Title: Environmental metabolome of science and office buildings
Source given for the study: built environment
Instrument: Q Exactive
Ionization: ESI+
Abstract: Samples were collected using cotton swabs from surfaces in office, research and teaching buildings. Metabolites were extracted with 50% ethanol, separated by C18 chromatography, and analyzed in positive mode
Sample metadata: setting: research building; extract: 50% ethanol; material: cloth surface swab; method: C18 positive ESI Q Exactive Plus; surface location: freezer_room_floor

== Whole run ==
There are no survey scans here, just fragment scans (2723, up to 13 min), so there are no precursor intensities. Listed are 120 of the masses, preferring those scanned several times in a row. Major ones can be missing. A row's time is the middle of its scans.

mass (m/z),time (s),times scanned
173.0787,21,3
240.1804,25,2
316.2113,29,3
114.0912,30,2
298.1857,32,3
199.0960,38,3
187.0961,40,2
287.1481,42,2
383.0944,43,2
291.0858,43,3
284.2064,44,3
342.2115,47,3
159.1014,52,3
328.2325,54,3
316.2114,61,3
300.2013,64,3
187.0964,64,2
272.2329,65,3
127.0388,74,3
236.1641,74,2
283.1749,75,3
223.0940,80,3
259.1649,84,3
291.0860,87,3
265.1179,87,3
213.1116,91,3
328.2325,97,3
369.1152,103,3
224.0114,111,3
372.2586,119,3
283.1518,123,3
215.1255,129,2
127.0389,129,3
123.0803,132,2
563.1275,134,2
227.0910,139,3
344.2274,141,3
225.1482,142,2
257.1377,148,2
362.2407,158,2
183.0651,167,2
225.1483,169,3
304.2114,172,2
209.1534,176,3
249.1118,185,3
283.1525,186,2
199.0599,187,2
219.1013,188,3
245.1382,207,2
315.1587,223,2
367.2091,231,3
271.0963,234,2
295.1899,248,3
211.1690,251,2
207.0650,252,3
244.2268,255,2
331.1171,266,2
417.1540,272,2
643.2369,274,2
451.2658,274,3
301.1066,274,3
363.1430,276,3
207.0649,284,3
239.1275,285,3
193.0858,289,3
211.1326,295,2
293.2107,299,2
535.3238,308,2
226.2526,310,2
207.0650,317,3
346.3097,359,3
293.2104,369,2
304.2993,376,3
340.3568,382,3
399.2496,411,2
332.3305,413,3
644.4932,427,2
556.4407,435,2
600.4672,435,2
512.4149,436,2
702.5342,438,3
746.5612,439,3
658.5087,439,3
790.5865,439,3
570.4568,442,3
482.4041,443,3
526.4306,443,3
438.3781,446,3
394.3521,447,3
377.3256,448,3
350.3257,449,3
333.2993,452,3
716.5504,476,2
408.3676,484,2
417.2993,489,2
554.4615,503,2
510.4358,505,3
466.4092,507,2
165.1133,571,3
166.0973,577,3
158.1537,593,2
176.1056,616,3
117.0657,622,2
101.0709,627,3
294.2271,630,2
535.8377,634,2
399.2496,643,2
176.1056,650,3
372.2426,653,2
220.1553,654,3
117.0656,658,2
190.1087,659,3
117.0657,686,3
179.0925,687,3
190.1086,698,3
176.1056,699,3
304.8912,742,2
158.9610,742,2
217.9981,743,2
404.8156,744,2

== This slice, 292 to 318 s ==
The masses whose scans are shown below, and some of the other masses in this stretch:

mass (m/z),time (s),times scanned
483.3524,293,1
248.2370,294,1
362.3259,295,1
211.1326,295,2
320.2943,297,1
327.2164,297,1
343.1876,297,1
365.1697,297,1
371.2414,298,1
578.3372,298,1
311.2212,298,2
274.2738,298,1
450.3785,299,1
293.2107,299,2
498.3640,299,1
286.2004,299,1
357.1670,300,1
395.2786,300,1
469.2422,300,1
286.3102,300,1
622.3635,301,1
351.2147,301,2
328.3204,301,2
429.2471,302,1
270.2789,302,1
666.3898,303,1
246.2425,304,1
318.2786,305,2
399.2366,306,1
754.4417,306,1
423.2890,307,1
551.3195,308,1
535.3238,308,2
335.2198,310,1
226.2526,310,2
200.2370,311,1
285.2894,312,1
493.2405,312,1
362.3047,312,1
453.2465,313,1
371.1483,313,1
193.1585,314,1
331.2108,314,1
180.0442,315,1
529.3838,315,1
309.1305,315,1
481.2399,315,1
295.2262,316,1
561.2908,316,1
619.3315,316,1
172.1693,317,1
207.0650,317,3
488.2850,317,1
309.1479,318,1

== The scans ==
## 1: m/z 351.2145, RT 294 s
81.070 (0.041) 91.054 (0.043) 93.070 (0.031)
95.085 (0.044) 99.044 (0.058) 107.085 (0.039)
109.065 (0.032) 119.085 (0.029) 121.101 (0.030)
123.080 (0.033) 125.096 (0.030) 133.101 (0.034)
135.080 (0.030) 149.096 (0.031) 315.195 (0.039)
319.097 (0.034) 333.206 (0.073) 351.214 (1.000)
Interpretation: Best ion formula, uncertain: C18H32NaO5+. This ion alone may not settle the call.
Peak formulas, by exact mass: 81.070 C6H9+ | 91.054 C7H7+ | 93.070 C7H9+ | 95.085 C7H11+ | 99.044 C5H7O2+ | 107.085 C8H11+ | 109.065 C7H9O+ | 119.085 C9H11+ | 121.101 C9H13+ | 123.080 C8H11O+ | 125.096 C8H13O+ | 133.101 C10H13+ | 135.080 C9H11O+ | 149.096 C10H13O+ | 351.214 precursor

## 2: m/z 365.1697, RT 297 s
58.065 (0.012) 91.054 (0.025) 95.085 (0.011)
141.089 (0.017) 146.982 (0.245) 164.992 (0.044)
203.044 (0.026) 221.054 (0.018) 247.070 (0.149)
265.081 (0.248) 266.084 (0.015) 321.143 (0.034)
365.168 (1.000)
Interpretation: Likely bis(2-butoxyethyl) 2-hydroxyethyl phosphate, CCCCOCCOP(=O)(OCCO)OCCOCCCC (C14H31O7P, [M+Na]+). Class: Organic phosphoric acids and derivatives.
Peak formulas, by exact mass: 91.054 C7H7+ | 95.085 C7H11+ | 141.089 C6H14NaO2+ | 146.982 C2H5NaO4P+ | 164.992 C2H7NaO5P+ | 203.044 C6H13NaO4P+ | 221.054 C6H15NaO5P+ | 247.070 C8H17NaO5P+ | 265.081 C8H19NaO6P+ | 321.143 C12H27NaO6P+ loss of C2H4O | 365.168 precursor
Ranked candidates for C14H31O7P [M+Na]+: bis(2-butoxyethyl) 2-hydroxyethyl phosphate, CCCCOCCOP(=O)(OCCO)OCCOCCCC (72%) | not listed (28%)

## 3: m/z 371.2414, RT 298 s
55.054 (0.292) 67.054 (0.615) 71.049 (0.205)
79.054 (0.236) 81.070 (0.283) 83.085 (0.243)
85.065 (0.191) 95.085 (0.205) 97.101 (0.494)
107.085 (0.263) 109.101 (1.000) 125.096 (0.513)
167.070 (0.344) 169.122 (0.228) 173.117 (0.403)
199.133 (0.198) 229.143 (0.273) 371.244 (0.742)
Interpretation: Likely formula C20H34O6 ([M+H]+, ion C20H35O6+).
Peak formulas, by exact mass: 55.054 C4H7+ | 67.054 C5H7+ | 71.049 C4H7O+ | 79.054 C6H7+ | 81.070 C6H9+ | 83.085 C6H11+ | 85.065 C5H9O+ | 95.085 C7H11+ | 97.101 C7H13+ | 107.085 C8H11+ | 109.101 C8H13+ | 125.096 C8H13O+ | 167.070 C9H11O3+ | 169.122 C10H17O2+ | 173.117 C9H17O3+ | 199.133 C11H19O3+ | 229.143 C12H21O4+ | 371.244 precursor

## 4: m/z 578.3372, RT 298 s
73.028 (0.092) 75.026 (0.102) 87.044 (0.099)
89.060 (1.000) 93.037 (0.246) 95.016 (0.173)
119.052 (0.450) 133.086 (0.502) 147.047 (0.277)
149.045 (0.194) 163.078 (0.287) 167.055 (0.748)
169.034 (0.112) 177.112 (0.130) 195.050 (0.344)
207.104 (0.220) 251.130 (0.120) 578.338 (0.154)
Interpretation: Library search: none. No confident formula. Small ions: 149.045 C5H9O5+, 133.086 C6H13O3+, 89.060 C4H9O2+, 87.044 C4H7O2+, 73.028 C3H5O2+. Possible markers: 133.086 (polyethylene glycol unit), 89.060 (polyethylene glycol unit).

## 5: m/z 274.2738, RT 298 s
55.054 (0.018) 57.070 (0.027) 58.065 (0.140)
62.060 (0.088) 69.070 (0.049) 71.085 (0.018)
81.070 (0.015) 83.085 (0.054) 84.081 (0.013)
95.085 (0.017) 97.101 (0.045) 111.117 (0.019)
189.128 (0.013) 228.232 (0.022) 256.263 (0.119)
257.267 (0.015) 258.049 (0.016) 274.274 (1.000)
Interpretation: Likely formula C16H35NO2 ([M+H]+, ion C16H36NO2+). Class: Organonitrogen compounds.
Peak formulas, by exact mass: 55.054 C4H7+ | 57.070 C4H9+ | 58.065 C3H8N+ | 62.060 C2H8NO+ | 69.070 C5H9+ | 71.085 C5H11+ | 81.070 C6H9+ | 83.085 C6H11+ | 84.081 C5H10N+ | 95.085 C7H11+ | 97.101 C7H13+ | 111.117 C8H15+ | 228.232 C14H30NO+ loss of C2H6O | 256.263 C16H34NO+ loss of H2O | 274.274 precursor
Ranked candidates for C16H35NO2 [M+H]+: 2-(2-hydroxyethylamino)tetradecan-1-ol, CCCCCCCCCCCCC(CO)NCCO (10%) | not listed (90%)

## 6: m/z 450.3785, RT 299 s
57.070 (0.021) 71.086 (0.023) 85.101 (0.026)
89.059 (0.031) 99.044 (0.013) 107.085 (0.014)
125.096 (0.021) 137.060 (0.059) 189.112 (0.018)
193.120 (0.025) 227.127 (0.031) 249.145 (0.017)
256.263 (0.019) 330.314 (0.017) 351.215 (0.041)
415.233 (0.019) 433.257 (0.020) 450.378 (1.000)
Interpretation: Best ion formula, uncertain: C24H52NO6+.
Peak formulas, by exact mass: 57.070 C4H9+ | 71.086 C5H11+ | 85.101 C6H13+ | 99.044 C5H7O2+ | 107.085 C8H11+ | 125.096 C8H13O+ | 137.060 C8H9O2+ | 189.112 C9H17O4+ | 227.127 C12H19O4+ | 256.263 C16H34NO+ | 330.314 C23H40N+ | 450.378 precursor

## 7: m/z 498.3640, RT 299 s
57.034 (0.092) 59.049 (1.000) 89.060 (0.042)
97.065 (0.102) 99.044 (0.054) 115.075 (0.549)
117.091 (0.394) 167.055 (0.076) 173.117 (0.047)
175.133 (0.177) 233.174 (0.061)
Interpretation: Likely formula C24H48O9 ([M+NH4]+, ion C24H52NO9+). Class: Organooxygen compounds.
Peak formulas, by exact mass: 57.034 C3H5O+ | 59.049 C3H7O+ | 89.060 C4H9O2+ | 97.065 C6H9O+ | 99.044 C5H7O2+ | 115.075 C6H11O2+ | 117.091 C6H13O2+ | 167.055 C5H11O6+ | 173.117 C9H17O3+ | 175.133 C9H19O3+ | 233.174 C12H25O4+

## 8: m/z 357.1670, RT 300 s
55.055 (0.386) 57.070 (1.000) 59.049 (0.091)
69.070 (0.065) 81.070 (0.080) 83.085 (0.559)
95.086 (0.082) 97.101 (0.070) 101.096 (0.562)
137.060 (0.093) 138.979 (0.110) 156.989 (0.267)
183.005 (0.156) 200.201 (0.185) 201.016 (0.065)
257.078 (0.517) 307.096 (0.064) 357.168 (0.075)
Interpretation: Likely formula C14H29O8P ([M+H]+, ion C14H30O8P+).
Peak formulas, by exact mass: 55.055 C4H7+ | 57.070 C4H9+ | 59.049 C3H7O+ | 69.070 C5H9+ | 81.070 C6H9+ | 83.085 C6H11+ | 95.086 C7H11+ | 97.101 C7H13+ | 101.096 C6H13O+ | 137.060 C8H9O2+ | 138.979 C2H4O5P+ | 156.989 C2H6O6P+ | 183.005 C4H8O6P+ | 201.016 C4H10O7P+ | 257.078 C8H18O7P+ | 357.168 precursor
Ranked candidates for C14H29O8P [M+H]+: CCCCOCCOP(=O)(OCCOCCCC)OCC(=O)O (in silico) (15%) | not listed (85%)

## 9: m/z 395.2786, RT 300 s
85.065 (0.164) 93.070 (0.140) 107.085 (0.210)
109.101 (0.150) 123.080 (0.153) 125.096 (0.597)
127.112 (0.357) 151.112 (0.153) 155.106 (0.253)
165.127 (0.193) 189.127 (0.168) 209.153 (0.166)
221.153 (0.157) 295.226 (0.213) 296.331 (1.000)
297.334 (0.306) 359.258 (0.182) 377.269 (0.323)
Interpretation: The ion is C23H39O5+.
Peak formulas, by exact mass: 85.065 C5H9O+ | 93.070 C7H9+ | 107.085 C8H11+ | 109.101 C8H13+ | 123.080 C8H11O+ | 125.096 C8H13O+ | 127.112 C8H15O+ | 151.112 C10H15O+ | 155.106 C9H15O2+ | 165.127 C11H17O+ | 189.127 C13H17O+ | 209.153 C13H21O2+ | 221.153 C14H21O2+ | 295.226 C18H31O3+ | 359.258 C23H35O3+ loss of 2 H2O

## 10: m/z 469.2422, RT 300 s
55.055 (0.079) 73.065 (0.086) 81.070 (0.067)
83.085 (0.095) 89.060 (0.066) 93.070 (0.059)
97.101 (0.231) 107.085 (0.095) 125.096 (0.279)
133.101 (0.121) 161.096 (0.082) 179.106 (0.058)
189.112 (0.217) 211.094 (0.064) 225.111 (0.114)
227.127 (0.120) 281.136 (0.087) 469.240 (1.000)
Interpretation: Best ion formula, uncertain: C24H37O9+.
Peak formulas, by exact mass: 55.055 C4H7+ | 73.065 C4H9O+ | 81.070 C6H9+ | 83.085 C6H11+ | 89.060 C4H9O2+ | 93.070 C7H9+ | 97.101 C7H13+ | 107.085 C8H11+ | 125.096 C8H13O+ | 133.101 C10H13+ | 161.096 C11H13O+ | 179.106 C11H15O2+ | 189.112 C9H17O4+ | 227.127 C12H19O4+ | 469.240 precursor

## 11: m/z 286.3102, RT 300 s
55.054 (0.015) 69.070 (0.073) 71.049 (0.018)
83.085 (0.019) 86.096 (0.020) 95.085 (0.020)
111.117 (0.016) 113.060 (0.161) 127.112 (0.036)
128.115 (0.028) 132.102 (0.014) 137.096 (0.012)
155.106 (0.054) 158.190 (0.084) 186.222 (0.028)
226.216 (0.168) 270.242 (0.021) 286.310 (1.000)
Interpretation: The ion is C18H40NO+. This scan alone may not settle the call.

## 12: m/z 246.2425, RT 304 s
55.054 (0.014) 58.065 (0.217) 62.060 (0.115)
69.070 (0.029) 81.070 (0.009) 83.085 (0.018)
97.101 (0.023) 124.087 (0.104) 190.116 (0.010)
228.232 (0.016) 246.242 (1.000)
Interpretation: The ion is C14H32NO2+.
Peak formulas, by exact mass: 55.054 C4H7+ | 58.065 C3H8N+ | 62.060 C2H8NO+ | 69.070 C5H9+ | 81.070 C6H9+ | 83.085 C6H11+ | 97.101 C7H13+ | 228.232 C14H30NO+ loss of H2O | 246.242 precursor

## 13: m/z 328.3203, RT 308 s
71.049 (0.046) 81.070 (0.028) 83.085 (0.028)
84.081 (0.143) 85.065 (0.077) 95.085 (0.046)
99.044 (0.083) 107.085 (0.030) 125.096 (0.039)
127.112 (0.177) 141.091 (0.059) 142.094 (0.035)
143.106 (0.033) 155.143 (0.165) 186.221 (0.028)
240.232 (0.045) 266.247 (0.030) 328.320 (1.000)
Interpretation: The ion is C20H42NO2+.
Peak formulas, by exact mass: 71.049 C4H7O+ | 81.070 C6H9+ | 83.085 C6H11+ | 84.081 C5H10N+ | 85.065 C5H9O+ | 95.085 C7H11+ | 99.044 C5H7O2+ | 107.085 C8H11+ | 125.096 C8H13O+ | 127.112 C8H15O+ | 141.091 C8H13O2+ | 143.106 C8H15O2+ | 155.143 C10H19O+ | 186.221 C12H28N+ | 240.232 C15H30NO+ loss of C5H12O | 266.247 C17H32NO+ | 328.320 precursor

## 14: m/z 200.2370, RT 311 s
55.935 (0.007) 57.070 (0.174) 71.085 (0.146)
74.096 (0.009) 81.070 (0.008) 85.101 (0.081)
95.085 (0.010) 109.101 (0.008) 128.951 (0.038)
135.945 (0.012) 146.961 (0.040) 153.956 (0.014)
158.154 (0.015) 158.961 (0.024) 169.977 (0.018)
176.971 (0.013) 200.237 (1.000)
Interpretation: Best ion formula, uncertain: C13H30N+. This scan alone may not settle the call.
Peak formulas, by exact mass: 57.070 C4H9+ | 71.085 C5H11+ | 74.096 C4H12N+ | 85.101 C6H13+ | 200.237 precursor

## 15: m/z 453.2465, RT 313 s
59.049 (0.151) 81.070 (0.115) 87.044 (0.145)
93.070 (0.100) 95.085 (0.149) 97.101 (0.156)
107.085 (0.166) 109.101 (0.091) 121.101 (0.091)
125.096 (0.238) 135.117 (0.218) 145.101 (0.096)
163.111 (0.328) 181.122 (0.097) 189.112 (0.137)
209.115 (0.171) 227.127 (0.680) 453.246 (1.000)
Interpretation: Best ion formula, uncertain: C24H37O8+. This ion alone may not settle the call.
Peak formulas, by exact mass: 59.049 C3H7O+ | 81.070 C6H9+ | 87.044 C4H7O2+ | 93.070 C7H9+ | 95.085 C7H11+ | 97.101 C7H13+ | 107.085 C8H11+ | 109.101 C8H13+ | 121.101 C9H13+ | 125.096 C8H13O+ | 135.117 C10H15+ | 145.101 C11H13+ | 163.111 C11H15O+ | 181.122 C11H17O2+ | 189.112 C9H17O4+ | 227.127 C12H19O4+ | 453.246 precursor

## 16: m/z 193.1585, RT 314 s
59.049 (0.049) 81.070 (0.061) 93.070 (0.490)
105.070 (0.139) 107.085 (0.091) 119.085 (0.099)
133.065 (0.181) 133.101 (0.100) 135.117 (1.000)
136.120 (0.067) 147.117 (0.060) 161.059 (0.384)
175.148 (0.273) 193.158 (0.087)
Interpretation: Likely formula C13H20O ([M+H]+, ion C13H21O+).
Peak formulas, by exact mass: 59.049 C3H7O+ | 81.070 C6H9+ | 93.070 C7H9+ | 105.070 C8H9+ loss of C5H12O | 107.085 C8H11+ loss of C5H10O | 119.085 C9H11+ loss of C4H10O | 133.101 C10H13+ loss of C3H8O | 135.117 C10H15+ loss of C3H6O | 147.117 C11H15+ loss of C2H6O | 175.148 C13H19+ loss of H2O | 193.158 precursor
Ranked candidates for C13H20O [M+H]+: Ionone, CC(=O)C=CC1C(C)=CCCC1(C)C (5%) | 1-(3-methyl-6-prop-1-en-2-ylcyclohex-2-en-1-yl)propan-2-one, C=C(C)C1CCC(C)=CC1CC(C)=O (5%) | pseudoionone, CC(=O)C=CC=C(C)CCC=C(C)C (4%) | not listed (86%)

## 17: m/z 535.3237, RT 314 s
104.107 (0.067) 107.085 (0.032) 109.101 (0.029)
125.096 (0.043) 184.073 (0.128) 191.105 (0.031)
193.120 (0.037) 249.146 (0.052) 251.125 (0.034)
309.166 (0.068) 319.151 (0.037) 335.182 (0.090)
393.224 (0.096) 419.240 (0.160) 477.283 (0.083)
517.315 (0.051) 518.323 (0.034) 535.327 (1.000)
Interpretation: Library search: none. No confident formula. Small ions: 125.096 C8H13O+, 109.101 C8H13+, 107.085 C8H11+, 104.107 C5H14NO+. Possible markers: 104.107 (choline).

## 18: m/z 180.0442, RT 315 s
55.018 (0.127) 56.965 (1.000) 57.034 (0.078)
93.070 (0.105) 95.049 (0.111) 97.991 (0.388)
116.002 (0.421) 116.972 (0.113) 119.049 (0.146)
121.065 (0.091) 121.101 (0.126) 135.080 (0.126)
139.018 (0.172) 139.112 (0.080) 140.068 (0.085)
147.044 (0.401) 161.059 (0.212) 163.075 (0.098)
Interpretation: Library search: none. No confident formula. Small ions: 57.034 C3H5O+, 55.018 C3H3O+.

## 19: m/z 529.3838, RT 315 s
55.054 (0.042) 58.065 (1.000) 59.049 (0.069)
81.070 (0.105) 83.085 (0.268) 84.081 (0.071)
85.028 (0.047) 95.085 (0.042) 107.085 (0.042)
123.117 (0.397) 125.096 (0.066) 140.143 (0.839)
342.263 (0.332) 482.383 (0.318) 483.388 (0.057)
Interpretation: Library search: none. Tentative formulas, best first: C28H53N2O7+, score 0.71. Assuming C28H53N2O7+: assigned ions: 342.263 C19H36NO4+, 140.143 C9H18N+, 125.096 C8H13O+, 123.117 C9H15+, 107.085 C8H11+, 95.085 C7H11+, 85.028 C4H5O2+, 84.081 C5H10N+, 83.085 C6H11+, 81.070 C6H9+, 59.049 C3H7O+, 58.065 C3H8N+, 55.054 C4H7+.

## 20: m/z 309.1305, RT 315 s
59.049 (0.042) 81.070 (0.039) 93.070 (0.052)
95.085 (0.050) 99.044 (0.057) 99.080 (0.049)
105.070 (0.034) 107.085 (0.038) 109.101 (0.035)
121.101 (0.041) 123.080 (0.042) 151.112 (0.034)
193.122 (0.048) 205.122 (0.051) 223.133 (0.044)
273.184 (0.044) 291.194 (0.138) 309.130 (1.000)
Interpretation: Best ion formula, uncertain: C14H22NaO6+. This ion alone may not settle the call.
Peak formulas, by exact mass: 59.049 C3H7O+ | 81.070 C6H9+ | 93.070 C7H9+ | 95.085 C7H11+ | 99.044 C5H7O2+ | 99.080 C6H11O+ | 105.070 C8H9+ | 107.085 C8H11+ | 109.101 C8H13+ | 121.101 C9H13+ | 123.080 C8H11O+ | 151.112 C10H15O+ | 193.122 C12H17O2+ | 205.122 C13H17O2+ | 223.133 C13H19O3+ loss of CH3NaO3 | 309.130 precursor

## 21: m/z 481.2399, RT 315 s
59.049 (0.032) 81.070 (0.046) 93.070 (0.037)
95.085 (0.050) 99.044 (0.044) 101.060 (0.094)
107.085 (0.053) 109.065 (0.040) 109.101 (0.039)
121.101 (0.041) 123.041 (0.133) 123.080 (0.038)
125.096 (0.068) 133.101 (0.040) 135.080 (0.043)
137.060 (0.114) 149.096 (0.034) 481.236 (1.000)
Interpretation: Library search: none. Tentative formulas, best first: C23H38NaO9+, score 0.27. Small ions: 149.096 C10H13O+, 137.060 C8H9O2+, 135.080 C9H11O+, 133.101 C10H13+, 125.096 C8H13O+, 123.080 C8H11O+, 121.101 C9H13+, 109.101 C8H13+, 109.065 C7H9O+, 107.085 C8H11+, 101.060 C5H9O2+, 99.044 C5H7O2+, 95.085 C7H11+, 93.070 C7H9+, 81.070 C6H9+, 59.049 C3H7O+.

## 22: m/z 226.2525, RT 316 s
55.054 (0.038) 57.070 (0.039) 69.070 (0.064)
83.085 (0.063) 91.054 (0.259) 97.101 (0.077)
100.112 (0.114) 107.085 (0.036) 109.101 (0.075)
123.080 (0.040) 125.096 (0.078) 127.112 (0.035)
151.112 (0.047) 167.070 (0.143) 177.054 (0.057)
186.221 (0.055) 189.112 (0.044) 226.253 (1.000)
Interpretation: The ion is C15H32N+. This scan alone may not settle the call.

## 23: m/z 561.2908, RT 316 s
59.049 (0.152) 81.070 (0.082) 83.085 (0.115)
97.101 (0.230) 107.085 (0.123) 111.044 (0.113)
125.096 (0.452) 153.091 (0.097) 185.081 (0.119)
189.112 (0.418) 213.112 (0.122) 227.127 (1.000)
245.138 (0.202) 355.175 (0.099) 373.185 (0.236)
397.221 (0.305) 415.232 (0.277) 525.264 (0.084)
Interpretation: Best ion formula, uncertain: C27H45O12+.
Peak formulas, by exact mass: 59.049 C3H7O+ | 81.070 C6H9+ | 83.085 C6H11+ | 97.101 C7H13+ | 107.085 C8H11+ | 111.044 C6H7O2+ | 125.096 C8H13O+ | 153.091 C9H13O2+ | 185.081 C9H13O4+ | 189.112 C9H17O4+ | 213.112 C11H17O4+ | 227.127 C12H19O4+ | 245.138 C12H21O5+ | 355.175 C18H27O7+ | 373.185 C18H29O8+ | 397.221 C21H33O7+ | 415.232 C21H35O8+

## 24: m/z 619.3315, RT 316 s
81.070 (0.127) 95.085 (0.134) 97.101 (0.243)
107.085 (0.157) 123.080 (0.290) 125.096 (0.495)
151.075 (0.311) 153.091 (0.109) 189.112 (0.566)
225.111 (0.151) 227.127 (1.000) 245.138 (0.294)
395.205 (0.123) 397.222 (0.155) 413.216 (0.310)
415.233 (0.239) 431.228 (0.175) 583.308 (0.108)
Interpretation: Best ion formula, uncertain: C30H51O13+.
Peak formulas, by exact mass: 81.070 C6H9+ | 95.085 C7H11+ | 97.101 C7H13+ | 107.085 C8H11+ | 123.080 C8H11O+ | 125.096 C8H13O+ | 151.075 C9H11O2+ | 153.091 C9H13O2+ | 189.112 C9H17O4+ | 225.111 C12H17O4+ | 227.127 C12H19O4+ | 245.138 C12H21O5+ | 395.205 C21H31O7+ | 397.222 C21H33O7+ | 413.216 C21H33O8+ | 415.233 C21H35O8+ | 431.228 C21H35O9+

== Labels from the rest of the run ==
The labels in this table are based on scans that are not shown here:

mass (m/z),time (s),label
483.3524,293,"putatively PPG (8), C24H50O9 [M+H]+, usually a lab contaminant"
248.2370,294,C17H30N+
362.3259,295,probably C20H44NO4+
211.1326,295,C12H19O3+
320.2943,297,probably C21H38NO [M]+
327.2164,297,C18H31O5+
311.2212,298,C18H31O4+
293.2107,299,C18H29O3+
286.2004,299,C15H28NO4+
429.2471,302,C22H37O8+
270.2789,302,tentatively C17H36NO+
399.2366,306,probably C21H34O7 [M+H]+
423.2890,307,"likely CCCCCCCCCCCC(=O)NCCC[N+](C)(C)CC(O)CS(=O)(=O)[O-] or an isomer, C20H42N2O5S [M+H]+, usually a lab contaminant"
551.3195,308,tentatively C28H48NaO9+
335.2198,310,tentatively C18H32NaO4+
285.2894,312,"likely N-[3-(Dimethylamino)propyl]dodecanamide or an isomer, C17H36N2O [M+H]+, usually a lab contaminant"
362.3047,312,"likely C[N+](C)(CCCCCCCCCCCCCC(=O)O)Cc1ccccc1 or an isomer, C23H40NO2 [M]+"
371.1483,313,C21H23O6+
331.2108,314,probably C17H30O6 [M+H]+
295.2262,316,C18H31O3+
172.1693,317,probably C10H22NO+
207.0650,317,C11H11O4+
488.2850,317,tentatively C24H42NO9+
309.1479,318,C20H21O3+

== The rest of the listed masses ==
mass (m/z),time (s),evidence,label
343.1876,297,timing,"probably [M+H]+ of the molecule that gives 365.1697 (likely bis(2-butoxyethyl) 2-hydroxyethyl phosphate), usually a lab contaminant"
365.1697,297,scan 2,"likely bis(2-butoxyethyl) 2-hydroxyethyl phosphate, C14H31O7P [M+Na]+, usually a lab contaminant"
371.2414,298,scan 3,probably C20H34O6 [M+H]+
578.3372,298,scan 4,unassigned
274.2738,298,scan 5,probably C16H35NO2 [M+H]+
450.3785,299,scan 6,tentatively C24H52NO6+
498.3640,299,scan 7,probably C24H48O9 [M+NH4]+
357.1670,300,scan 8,probably C14H29O8P [M+H]+
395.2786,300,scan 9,C23H39O5+
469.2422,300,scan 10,tentatively C24H37O9+
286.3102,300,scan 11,probably C18H40NO+
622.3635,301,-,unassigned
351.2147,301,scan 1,tentatively C18H32NaO5+
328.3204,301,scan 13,C20H42NO2+
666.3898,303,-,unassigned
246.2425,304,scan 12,C14H32NO2+
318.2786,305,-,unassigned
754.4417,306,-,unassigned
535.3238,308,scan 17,unassigned
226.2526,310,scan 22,probably C15H32N+
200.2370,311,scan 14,tentatively C13H30N+
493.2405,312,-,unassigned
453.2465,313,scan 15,tentatively C24H37O8+
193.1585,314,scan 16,probably C13H20O [M+H]+
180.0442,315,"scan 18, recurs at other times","unassigned (perhaps background, or a peak's tail)"
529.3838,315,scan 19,unassigned
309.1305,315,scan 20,tentatively C14H22NaO6+
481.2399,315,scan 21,unassigned
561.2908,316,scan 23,tentatively C27H45O12+
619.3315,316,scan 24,tentatively C30H51O13+

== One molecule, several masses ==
- At 297 s, 2 masses probably come from one molecule, likely bis(2-butoxyethyl) 2-hydroxyethyl phosphate (C14H31O7P), usually a lab contaminant: 365.1697 [M+Na]+ and 343.1876 [M+H]+.